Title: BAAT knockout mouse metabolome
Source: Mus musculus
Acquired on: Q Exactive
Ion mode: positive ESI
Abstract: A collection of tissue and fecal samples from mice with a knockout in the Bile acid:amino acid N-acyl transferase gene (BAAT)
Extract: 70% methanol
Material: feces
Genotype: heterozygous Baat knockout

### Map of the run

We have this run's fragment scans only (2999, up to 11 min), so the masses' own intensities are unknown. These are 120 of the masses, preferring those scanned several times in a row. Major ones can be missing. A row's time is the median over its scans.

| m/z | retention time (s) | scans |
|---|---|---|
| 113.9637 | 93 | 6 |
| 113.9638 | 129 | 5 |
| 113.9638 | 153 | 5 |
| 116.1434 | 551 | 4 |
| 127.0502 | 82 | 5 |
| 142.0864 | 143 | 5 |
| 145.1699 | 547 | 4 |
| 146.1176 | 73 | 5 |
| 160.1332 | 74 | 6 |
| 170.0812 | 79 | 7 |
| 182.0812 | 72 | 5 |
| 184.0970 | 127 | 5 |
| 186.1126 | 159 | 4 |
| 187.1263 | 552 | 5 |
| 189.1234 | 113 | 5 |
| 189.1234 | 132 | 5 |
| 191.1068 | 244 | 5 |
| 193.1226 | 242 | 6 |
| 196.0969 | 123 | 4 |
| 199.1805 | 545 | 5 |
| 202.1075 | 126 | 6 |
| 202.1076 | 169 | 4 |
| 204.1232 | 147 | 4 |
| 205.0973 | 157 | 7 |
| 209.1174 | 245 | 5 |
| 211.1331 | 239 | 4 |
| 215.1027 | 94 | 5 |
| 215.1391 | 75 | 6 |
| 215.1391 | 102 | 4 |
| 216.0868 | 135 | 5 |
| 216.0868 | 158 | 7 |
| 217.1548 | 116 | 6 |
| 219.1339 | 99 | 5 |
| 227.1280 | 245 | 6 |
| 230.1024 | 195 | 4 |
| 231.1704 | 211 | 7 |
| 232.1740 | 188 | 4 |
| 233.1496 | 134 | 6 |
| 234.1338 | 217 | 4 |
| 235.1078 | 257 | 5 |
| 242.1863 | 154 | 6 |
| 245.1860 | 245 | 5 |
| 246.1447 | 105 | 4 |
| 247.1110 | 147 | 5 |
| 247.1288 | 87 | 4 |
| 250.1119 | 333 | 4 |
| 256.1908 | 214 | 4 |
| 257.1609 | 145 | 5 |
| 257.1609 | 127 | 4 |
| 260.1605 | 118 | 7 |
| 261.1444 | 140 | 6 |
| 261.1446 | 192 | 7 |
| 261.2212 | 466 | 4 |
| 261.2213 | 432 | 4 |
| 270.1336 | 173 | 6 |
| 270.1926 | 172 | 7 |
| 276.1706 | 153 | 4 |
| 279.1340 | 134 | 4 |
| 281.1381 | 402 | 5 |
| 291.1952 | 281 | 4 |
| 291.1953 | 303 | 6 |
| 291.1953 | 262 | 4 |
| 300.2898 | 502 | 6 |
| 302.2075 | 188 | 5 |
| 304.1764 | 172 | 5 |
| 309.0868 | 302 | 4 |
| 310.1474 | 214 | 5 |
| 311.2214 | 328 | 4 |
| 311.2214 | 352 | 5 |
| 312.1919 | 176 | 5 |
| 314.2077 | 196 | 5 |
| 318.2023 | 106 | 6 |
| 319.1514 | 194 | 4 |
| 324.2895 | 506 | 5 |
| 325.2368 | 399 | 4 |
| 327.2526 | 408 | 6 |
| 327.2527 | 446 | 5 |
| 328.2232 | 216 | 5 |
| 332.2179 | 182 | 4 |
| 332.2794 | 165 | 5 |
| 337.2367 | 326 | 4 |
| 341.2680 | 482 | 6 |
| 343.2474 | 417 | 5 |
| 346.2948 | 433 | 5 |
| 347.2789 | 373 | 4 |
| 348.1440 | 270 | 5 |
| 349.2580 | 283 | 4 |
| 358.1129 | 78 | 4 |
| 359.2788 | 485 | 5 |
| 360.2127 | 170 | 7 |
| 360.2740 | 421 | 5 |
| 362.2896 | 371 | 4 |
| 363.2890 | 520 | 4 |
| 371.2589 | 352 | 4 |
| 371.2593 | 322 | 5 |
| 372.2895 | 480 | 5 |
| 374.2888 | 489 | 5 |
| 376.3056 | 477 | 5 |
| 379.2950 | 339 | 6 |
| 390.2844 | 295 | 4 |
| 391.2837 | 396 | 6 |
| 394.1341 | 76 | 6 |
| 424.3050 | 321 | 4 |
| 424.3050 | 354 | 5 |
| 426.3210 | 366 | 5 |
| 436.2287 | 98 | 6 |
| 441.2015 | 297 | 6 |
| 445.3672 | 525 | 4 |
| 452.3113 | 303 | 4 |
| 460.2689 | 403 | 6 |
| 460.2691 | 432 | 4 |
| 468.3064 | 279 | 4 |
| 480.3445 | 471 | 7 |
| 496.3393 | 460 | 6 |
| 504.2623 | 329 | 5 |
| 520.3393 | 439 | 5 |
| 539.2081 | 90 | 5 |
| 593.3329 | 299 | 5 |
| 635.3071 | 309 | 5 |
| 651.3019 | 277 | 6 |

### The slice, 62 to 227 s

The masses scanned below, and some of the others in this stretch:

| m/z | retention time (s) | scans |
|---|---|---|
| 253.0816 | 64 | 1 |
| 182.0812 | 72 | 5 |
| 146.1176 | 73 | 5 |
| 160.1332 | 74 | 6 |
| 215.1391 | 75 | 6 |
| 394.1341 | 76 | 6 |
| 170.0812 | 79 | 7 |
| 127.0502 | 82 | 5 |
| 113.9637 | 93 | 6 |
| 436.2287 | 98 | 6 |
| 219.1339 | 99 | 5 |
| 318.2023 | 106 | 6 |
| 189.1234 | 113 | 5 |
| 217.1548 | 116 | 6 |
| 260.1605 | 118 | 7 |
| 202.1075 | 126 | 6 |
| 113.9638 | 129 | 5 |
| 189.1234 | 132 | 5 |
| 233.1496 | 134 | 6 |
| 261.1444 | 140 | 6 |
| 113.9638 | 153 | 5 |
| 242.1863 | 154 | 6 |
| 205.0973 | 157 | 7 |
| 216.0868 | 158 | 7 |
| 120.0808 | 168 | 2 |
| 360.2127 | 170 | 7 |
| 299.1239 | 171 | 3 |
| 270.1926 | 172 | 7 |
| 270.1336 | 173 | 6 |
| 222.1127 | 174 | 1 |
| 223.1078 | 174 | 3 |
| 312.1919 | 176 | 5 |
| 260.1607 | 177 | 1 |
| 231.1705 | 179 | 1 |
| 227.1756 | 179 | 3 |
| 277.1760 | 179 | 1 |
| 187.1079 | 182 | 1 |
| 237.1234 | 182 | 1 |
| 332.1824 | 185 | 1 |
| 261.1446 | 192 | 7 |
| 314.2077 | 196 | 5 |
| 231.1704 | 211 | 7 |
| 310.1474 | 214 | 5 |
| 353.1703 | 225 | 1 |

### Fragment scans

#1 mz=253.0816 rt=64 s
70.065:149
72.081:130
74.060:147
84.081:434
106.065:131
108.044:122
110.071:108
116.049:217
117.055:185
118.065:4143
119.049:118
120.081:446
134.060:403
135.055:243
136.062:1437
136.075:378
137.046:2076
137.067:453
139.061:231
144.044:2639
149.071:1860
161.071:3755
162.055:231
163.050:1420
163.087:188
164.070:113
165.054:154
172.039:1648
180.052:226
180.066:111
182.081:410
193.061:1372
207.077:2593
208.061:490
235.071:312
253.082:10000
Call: Ion formula probably C11H13N2O5+. Estimated probability 0.50.
Assigned peaks:
m/z 84.081 C5H10N+
m/z 116.049 C8H6N+
m/z 117.055 C5H9O3+
m/z 118.065 C8H8N+
m/z 120.081 C8H10N+
m/z 134.060 C8H8NO+
m/z 135.055 C7H7N2O+
m/z 136.075 C8H10NO+
m/z 144.044 C9H6NO+
m/z 149.071 C8H9N2O+
m/z 161.071 C9H9N2O+ loss of C2H4O4
m/z 162.055 C9H8NO2+ loss of C2H5NO3
m/z 163.050 C8H7N2O2+ loss of C3H6O3
m/z 163.087 C9H11N2O+ loss of C2H2O4
m/z 172.039 C10H6NO2+
m/z 182.081 C9H12NO3+ loss of C2HNO2
m/z 193.061 C9H9N2O3+ loss of C2H4O2
m/z 207.077 C10H11N2O3+ loss of CH2O2
m/z 208.061 C10H10NO4+ loss of CH3NO
m/z 235.071 C11H11N2O4+ loss of H2O
m/z 253.082 precursor

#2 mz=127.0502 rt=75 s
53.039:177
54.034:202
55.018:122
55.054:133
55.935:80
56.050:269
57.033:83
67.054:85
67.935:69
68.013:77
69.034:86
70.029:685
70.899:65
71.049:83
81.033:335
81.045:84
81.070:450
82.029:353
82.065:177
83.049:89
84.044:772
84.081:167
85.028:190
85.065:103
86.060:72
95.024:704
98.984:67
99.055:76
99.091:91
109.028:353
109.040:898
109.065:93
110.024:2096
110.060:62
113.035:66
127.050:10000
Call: Ion formula C5H7N2O2+; adduct and structure open. Estimated probability 1.00. Class: Diazines.
Assigned peaks:
m/z 53.039 C4H5+ loss of CH2N2O2
m/z 54.034 C3H4N+ loss of C2H3NO2
m/z 55.018 C3H3O+ loss of C2H4N2O
m/z 55.054 C4H7+ loss of CN2O2
m/z 56.050 C3H6N+ loss of C2HNO2
m/z 69.034 C4H5O+ loss of CH2N2O
m/z 70.029 C3H4NO+ loss of C2H3NO
m/z 81.045 C4H5N2+ loss of CH2O2
m/z 82.029 C4H4NO+ loss of CH3NO
m/z 84.044 C4H6NO+ loss of HNCO
m/z 85.028 C4H5O2+ loss of CH2N2
m/z 95.024 C4H3N2O+ loss of CH4O
m/z 109.040 C5H5N2O+ loss of H2O
m/z 110.024 C5H4NO2+ loss of NH3
m/z 127.050 precursor

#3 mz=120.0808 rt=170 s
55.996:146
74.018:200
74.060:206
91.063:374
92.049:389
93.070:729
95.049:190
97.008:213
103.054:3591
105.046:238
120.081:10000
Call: Ion formula C8H10N+; adduct and structure open. May be an in-source fragment. Estimated probability 1.00.
Assigned peaks:
m/z 92.049 C6H6N+ loss of C2H4
m/z 93.070 C7H9+ loss of HCN
m/z 103.054 C8H7+ loss of NH3
m/z 120.081 precursor

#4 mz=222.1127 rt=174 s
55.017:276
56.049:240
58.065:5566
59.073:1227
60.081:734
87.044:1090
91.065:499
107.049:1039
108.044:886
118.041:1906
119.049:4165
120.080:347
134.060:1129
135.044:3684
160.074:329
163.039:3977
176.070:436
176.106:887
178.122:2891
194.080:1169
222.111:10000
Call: Ion formula C12H16NO3+; adduct and structure open. Estimated probability 1.00.
Assigned peaks:
m/z 55.017 C3H3O+
m/z 56.049 C3H6N+
m/z 58.065 C3H8N+
m/z 60.081 C3H10N+
m/z 87.044 C4H7O2+
m/z 107.049 C7H7O+
m/z 108.044 C6H6NO+
m/z 118.041 C8H6O+•
m/z 119.049 C8H7O+
m/z 120.080 C8H10N+
m/z 134.060 C8H8NO+ loss of C4H8O2
m/z 135.044 C8H7O2+ loss of C4H9NO
m/z 163.039 C9H7O3+ loss of C3H9N
m/z 176.070 C10H10NO2+ loss of C2H6O
m/z 176.106 C11H14NO+ loss of CH2O2
m/z 178.122 C11H16NO+ loss of CO2
m/z 194.080 C10H12NO3+ loss of C2H4
m/z 222.111 precursor

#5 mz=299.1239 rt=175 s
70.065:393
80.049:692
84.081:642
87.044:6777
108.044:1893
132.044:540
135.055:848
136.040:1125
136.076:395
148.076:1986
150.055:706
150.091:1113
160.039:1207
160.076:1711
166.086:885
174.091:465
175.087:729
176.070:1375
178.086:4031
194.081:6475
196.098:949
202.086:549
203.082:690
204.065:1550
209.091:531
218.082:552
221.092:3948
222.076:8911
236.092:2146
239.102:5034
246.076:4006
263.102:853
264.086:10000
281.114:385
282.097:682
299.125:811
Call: Ion formula C13H19N2O6+; adduct and structure open. Estimated probability 0.94.
Assigned peaks:
m/z 80.049 C5H6N+
m/z 84.081 C5H10N+
m/z 87.044 C4H7O2+
m/z 108.044 C6H6NO+
m/z 132.044 C8H6NO+
m/z 135.055 C7H7N2O+
m/z 136.040 C7H6NO2+
m/z 148.076 C9H10NO+
m/z 150.055 C8H8NO2+
m/z 150.091 C9H12NO+
m/z 160.039 C9H6NO2+
m/z 160.076 C10H10NO+
m/z 166.086 C9H12NO2+
m/z 174.091 C11H12NO+
m/z 175.087 C10H11N2O+
m/z 176.070 C10H10NO2+
m/z 178.086 C10H12NO2+
m/z 194.081 C10H12NO3+
m/z 196.098 C10H14NO3+
m/z 202.086 C12H12NO2+
m/z 203.082 C11H11N2O2+
m/z 204.065 C11H10NO3+
m/z 209.091 C10H13N2O3+ loss of C3H6O3
m/z 218.082 C12H12NO3+
m/z 221.092 C11H13N2O3+ loss of C2H6O3
m/z 222.076 C11H12NO4+ loss of C2H7NO2
m/z 236.092 C12H14NO4+ loss of CH5NO2
m/z 239.102 C11H15N2O4+ loss of C2H4O2
m/z 246.076 C13H12NO4+ loss of 2 H2O + NH3
m/z 263.102 C13H15N2O4+ loss of 2 H2O
m/z 264.086 C13H14NO5+ loss of H2O + NH3
m/z 282.097 C13H16NO6+ loss of NH3
m/z 299.125 precursor

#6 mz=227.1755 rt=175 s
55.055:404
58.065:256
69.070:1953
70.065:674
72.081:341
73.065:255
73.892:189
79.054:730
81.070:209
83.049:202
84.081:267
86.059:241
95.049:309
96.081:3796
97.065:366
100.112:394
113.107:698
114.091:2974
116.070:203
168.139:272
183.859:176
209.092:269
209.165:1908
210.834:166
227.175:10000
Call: Ion formula C12H23N2O2+; adduct and structure open. Estimated probability 0.99.
Assigned peaks:
m/z 55.055 C4H7+
m/z 58.065 C3H8N+
m/z 69.070 C5H9+
m/z 70.065 C4H8N+
m/z 72.081 C4H10N+
m/z 73.065 C4H9O+
m/z 79.054 C6H7+
m/z 81.070 C6H9+
m/z 83.049 C5H7O+
m/z 84.081 C5H10N+
m/z 86.059 C4H8NO+
m/z 95.049 C6H7O+
m/z 96.081 C6H10N+
m/z 97.065 C6H9O+
m/z 100.112 C6H14N+
m/z 113.107 C6H13N2+
m/z 114.091 C6H12NO+
m/z 116.070 C5H10NO2+
m/z 168.139 C10H18NO+ loss of C2H5NO
m/z 209.165 C12H21N2O+ loss of H2O
m/z 227.175 precursor

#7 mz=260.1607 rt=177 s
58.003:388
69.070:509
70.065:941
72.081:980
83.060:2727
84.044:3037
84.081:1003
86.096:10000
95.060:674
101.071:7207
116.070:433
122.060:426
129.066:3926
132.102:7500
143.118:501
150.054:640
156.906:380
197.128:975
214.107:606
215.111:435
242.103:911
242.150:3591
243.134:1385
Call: Ion C11H22N3O4+, likely [M+H]+ of C11H21N3O4; structure open. Estimated probability 0.96. Class: Carboxylic acids and derivatives.
Assigned peaks:
m/z 69.070 C5H9+
m/z 70.065 C4H8N+
m/z 72.081 C4H10N+
m/z 83.060 C4H7N2+
m/z 84.044 C4H6NO+
m/z 84.081 C5H10N+
m/z 86.096 C5H12N+
m/z 95.060 C5H7N2+
m/z 101.071 C4H9N2O+
m/z 116.070 C5H10NO2+
m/z 122.060 C7H8NO+
m/z 129.066 C5H9N2O2+
m/z 132.102 C6H14NO2+
m/z 143.118 C7H15N2O+
m/z 150.054 C8H8NO2+
m/z 197.128 C10H17N2O2+ loss of CH5NO2
m/z 214.107 C10H16NO4+ loss of CH6N2
m/z 242.150 C11H20N3O3+ loss of H2O
m/z 243.134 C11H19N2O4+ loss of NH3
Possible structures for C11H21N3O4 [M+H]+ (probability):
Gln-Ile, CCC(C)C(NC(=O)C(N)CCC(N)=O)C(=O)O, p=0.13
Gln-Leu, CC(C)CC(NC(=O)C(N)CCC(N)=O)C(=O)O, p=0.04
not listed, p=0.83

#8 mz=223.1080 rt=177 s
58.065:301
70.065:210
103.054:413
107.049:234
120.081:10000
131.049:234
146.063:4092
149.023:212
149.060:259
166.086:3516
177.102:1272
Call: Glycyl-phenylalanine, NCC(=O)NC(Cc1ccccc1)C(=O)O or a close isomer (C11H14N2O3, [M+H]+). Estimated probability 0.90. Class: Carboxylic acids and derivatives.
Assigned peaks:
m/z 103.054 C8H7+
m/z 120.081 C8H10N+
m/z 166.086 C9H12NO2+ loss of C2H3NO
m/z 177.102 C10H13N2O+ loss of CH2O2

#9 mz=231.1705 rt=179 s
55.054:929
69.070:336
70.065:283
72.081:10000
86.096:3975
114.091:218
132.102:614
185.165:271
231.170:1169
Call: Ion C11H23N2O3+, likely [M+H]+ of C11H22N2O3; structure open. Estimated probability 0.98. Class: Carboxylic acids and derivatives.
Assigned peaks:
m/z 55.054 C4H7+
m/z 72.081 C4H10N+
m/z 86.096 C5H12N+
m/z 132.102 C6H14NO2+ loss of C5H9NO
m/z 231.170 precursor
Possible structures for C11H22N2O3 [M+H]+ (probability):
Valylleucine, CC(C)CC(NC(=O)C(N)C(C)C)C(=O)O, p=0.15
ValylIsoleucine, CCC(C)C(NC(=O)C(N)C(C)C)C(=O)O, p=0.09
not listed, p=0.76

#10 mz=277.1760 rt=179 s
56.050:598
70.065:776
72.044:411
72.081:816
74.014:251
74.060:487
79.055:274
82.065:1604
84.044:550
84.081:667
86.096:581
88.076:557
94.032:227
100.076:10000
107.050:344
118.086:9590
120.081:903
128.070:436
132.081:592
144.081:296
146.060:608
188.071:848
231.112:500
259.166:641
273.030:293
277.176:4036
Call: Ion C12H25N2O5+, likely [M+H]+ of C12H24N2O5; structure open. Estimated probability 0.97. Class: Carboxylic acids and derivatives.
Assigned peaks:
m/z 56.050 C3H6N+
m/z 70.065 C4H8N+
m/z 72.044 C3H6NO+
m/z 72.081 C4H10N+
m/z 74.060 C3H8NO+
m/z 82.065 C5H8N+
m/z 84.044 C4H6NO+
m/z 84.081 C5H10N+
m/z 86.096 C5H12N+
m/z 88.076 C4H10NO+
m/z 100.076 C5H10NO+
m/z 118.086 C5H12NO2+
m/z 120.081 C8H10N+
m/z 128.070 C6H10NO2+
m/z 132.081 C9H10N+
m/z 146.060 C9H8NO+
m/z 259.166 C12H23N2O4+ loss of H2O
m/z 277.176 precursor

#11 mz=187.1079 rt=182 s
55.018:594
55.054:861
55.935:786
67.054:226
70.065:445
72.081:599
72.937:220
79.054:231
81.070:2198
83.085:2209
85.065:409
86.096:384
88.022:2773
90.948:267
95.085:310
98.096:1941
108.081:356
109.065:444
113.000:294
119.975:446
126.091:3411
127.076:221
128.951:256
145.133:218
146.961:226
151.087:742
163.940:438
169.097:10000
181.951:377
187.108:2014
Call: Ion C8H15N2O3+, likely [M+H]+ of C8H14N2O3; structure open. Estimated probability 0.90.
Assigned peaks:
m/z 55.018 C3H3O+
m/z 55.054 C4H7+
m/z 70.065 C4H8N+
m/z 72.081 C4H10N+
m/z 81.070 C6H9+
m/z 83.085 C6H11+
m/z 85.065 C5H9O+
m/z 98.096 C6H12N+ loss of C2H3NO3
m/z 109.065 C7H9O+ loss of CH6N2O2
m/z 126.091 C7H12NO+ loss of CH3NO2
m/z 151.087 C8H11N2O+ loss of 2 H2O
m/z 169.097 C8H13N2O2+ loss of H2O
m/z 187.108 precursor
Possible structures for C8H14N2O3 [M+H]+ (probability):
4-(5-methyl-2-oxoimidazolidin-4-yl)butanoic acid, CC1NC(=O)NC1CCCC(=O)O, p=0.35
5-(2-oxoimidazolidin-4-yl)pentanoic acid, O=C(O)CCCCC1CNC(=O)N1, p=0.04
not listed, p=0.61

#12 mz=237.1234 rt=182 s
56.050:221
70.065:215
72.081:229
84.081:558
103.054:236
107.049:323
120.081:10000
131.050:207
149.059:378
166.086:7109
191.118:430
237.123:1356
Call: Ion C12H17N2O3+, likely [M+H]+ of C12H16N2O3; structure open. Estimated probability 0.99. Class: Carboxylic acids and derivatives.
Assigned peaks:
m/z 84.081 C5H10N+
m/z 120.081 C8H10N+
m/z 166.086 C9H12NO2+ loss of C3H5NO
m/z 191.118 C11H15N2O+ loss of CH2O2
m/z 237.123 precursor
Possible structures for C12H16N2O3 [M+H]+ (probability):
Ala-phe, CC(N)C(=O)NC(Cc1ccccc1)C(=O)O, p=0.30
not listed, p=0.70

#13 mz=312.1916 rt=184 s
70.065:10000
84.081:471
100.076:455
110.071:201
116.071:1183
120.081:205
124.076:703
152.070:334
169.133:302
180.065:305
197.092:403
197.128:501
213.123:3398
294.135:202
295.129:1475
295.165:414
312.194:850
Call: Ion C15H26N3O4+, likely [M+H]+ of C15H25N3O4; structure open. Estimated probability 0.98.
Assigned peaks:
m/z 70.065 C4H8N+
m/z 84.081 C5H10N+
m/z 100.076 C5H10NO+
m/z 116.071 C5H10NO2+
m/z 124.076 C7H10NO+
m/z 197.092 C9H13N2O3+
m/z 197.128 C10H17N2O2+
m/z 213.123 C10H17N2O3+ loss of C5H9NO
m/z 295.165 C15H23N2O4+ loss of NH3
m/z 312.194 precursor
Possible structures for C15H25N3O4 [M+H]+ (probability):
NCCCCC(=O)N1CCCC1C(=O)N1CCCC1C(=O)O (in silico), p=0.16
Val-pro-pro, CC(C)C(N)C(=O)N1CCCC1C(=O)N1CCCC1C(=O)O, p=0.08
not listed, p=0.76

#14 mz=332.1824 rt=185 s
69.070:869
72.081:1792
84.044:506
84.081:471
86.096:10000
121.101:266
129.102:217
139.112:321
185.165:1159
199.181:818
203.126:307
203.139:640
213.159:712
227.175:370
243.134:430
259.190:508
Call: Ion formula probably C14H26N3O6+. Estimated probability 0.62.
Assigned peaks:
m/z 69.070 C5H9+
m/z 72.081 C4H10N+
m/z 84.044 C4H6NO+
m/z 84.081 C5H10N+
m/z 86.096 C5H12N+
m/z 185.165 C10H21N2O+
m/z 199.181 C11H23N2O+
m/z 203.139 C9H19N2O3+
m/z 213.159 C11H21N2O2+
m/z 243.134 C11H19N2O4+ loss of C3H7NO2

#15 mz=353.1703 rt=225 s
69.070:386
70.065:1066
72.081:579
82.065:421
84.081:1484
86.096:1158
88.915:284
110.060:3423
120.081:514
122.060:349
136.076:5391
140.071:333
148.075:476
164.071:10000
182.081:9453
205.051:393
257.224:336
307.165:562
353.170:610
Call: Ion formula probably C17H25N2O6+. Another ion of the same compound would help confirm this. Estimated probability 0.62.
Assigned peaks:
m/z 70.065 C4H8N+
m/z 72.081 C4H10N+
m/z 82.065 C5H8N+
m/z 84.081 C5H10N+
m/z 86.096 C5H12N+
m/z 110.060 C6H8NO+
m/z 120.081 C8H10N+
m/z 136.076 C8H10NO+
m/z 164.071 C9H10NO2+
m/z 182.081 C9H12NO3+
m/z 307.165 C16H23N2O4+ loss of CH2O2
m/z 353.170 precursor

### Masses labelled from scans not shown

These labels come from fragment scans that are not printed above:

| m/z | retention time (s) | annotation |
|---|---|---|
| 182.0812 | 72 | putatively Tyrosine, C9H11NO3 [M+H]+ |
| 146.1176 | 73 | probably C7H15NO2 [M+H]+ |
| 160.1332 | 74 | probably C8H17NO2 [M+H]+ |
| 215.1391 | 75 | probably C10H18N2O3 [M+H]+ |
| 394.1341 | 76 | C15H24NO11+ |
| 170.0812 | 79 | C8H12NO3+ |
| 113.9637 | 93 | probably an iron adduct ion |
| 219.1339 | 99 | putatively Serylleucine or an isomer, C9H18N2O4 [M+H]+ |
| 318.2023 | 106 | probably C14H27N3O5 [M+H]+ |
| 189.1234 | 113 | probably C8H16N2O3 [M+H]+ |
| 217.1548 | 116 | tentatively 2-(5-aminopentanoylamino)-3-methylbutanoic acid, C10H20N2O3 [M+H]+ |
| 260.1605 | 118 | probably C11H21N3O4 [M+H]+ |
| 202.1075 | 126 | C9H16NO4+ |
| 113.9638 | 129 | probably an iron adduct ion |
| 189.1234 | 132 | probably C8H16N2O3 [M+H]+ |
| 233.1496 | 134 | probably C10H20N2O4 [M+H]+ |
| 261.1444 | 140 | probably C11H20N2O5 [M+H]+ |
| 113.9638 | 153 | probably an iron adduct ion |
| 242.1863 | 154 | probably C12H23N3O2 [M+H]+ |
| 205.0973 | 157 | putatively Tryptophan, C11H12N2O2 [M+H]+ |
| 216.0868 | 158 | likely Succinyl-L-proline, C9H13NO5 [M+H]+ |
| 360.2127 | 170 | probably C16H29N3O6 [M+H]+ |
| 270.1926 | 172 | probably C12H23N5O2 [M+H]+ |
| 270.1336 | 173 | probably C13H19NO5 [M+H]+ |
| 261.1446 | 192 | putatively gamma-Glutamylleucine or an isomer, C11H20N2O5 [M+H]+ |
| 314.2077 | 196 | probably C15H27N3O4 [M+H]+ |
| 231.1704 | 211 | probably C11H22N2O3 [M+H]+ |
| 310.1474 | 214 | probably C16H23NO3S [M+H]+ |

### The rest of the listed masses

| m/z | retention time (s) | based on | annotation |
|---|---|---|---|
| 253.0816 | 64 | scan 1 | tentatively C11H13N2O5+ |
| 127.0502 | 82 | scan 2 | C5H7N2O2+ |
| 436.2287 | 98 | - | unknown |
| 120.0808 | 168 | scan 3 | C8H10N+ |
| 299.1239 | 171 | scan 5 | C13H19N2O6+ |
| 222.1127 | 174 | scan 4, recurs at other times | C12H16NO3+ (perhaps background, or a peak's tail) |
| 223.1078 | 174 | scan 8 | Glycyl-phenylalanine or an isomer, C11H14N2O3 [M+H]+ |
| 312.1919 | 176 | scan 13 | probably C15H25N3O4 [M+H]+ |
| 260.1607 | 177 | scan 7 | probably C11H21N3O4 [M+H]+ |
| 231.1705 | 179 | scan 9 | probably C11H22N2O3 [M+H]+ |
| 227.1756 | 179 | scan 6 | C12H23N2O2+ |
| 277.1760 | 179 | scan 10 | probably C12H24N2O5 [M+H]+ |
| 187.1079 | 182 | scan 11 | probably C8H14N2O3 [M+H]+ |
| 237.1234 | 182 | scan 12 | probably C12H16N2O3 [M+H]+ |
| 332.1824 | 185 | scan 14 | tentatively C14H26N3O6+ |
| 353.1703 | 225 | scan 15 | tentatively C17H25N2O6+ |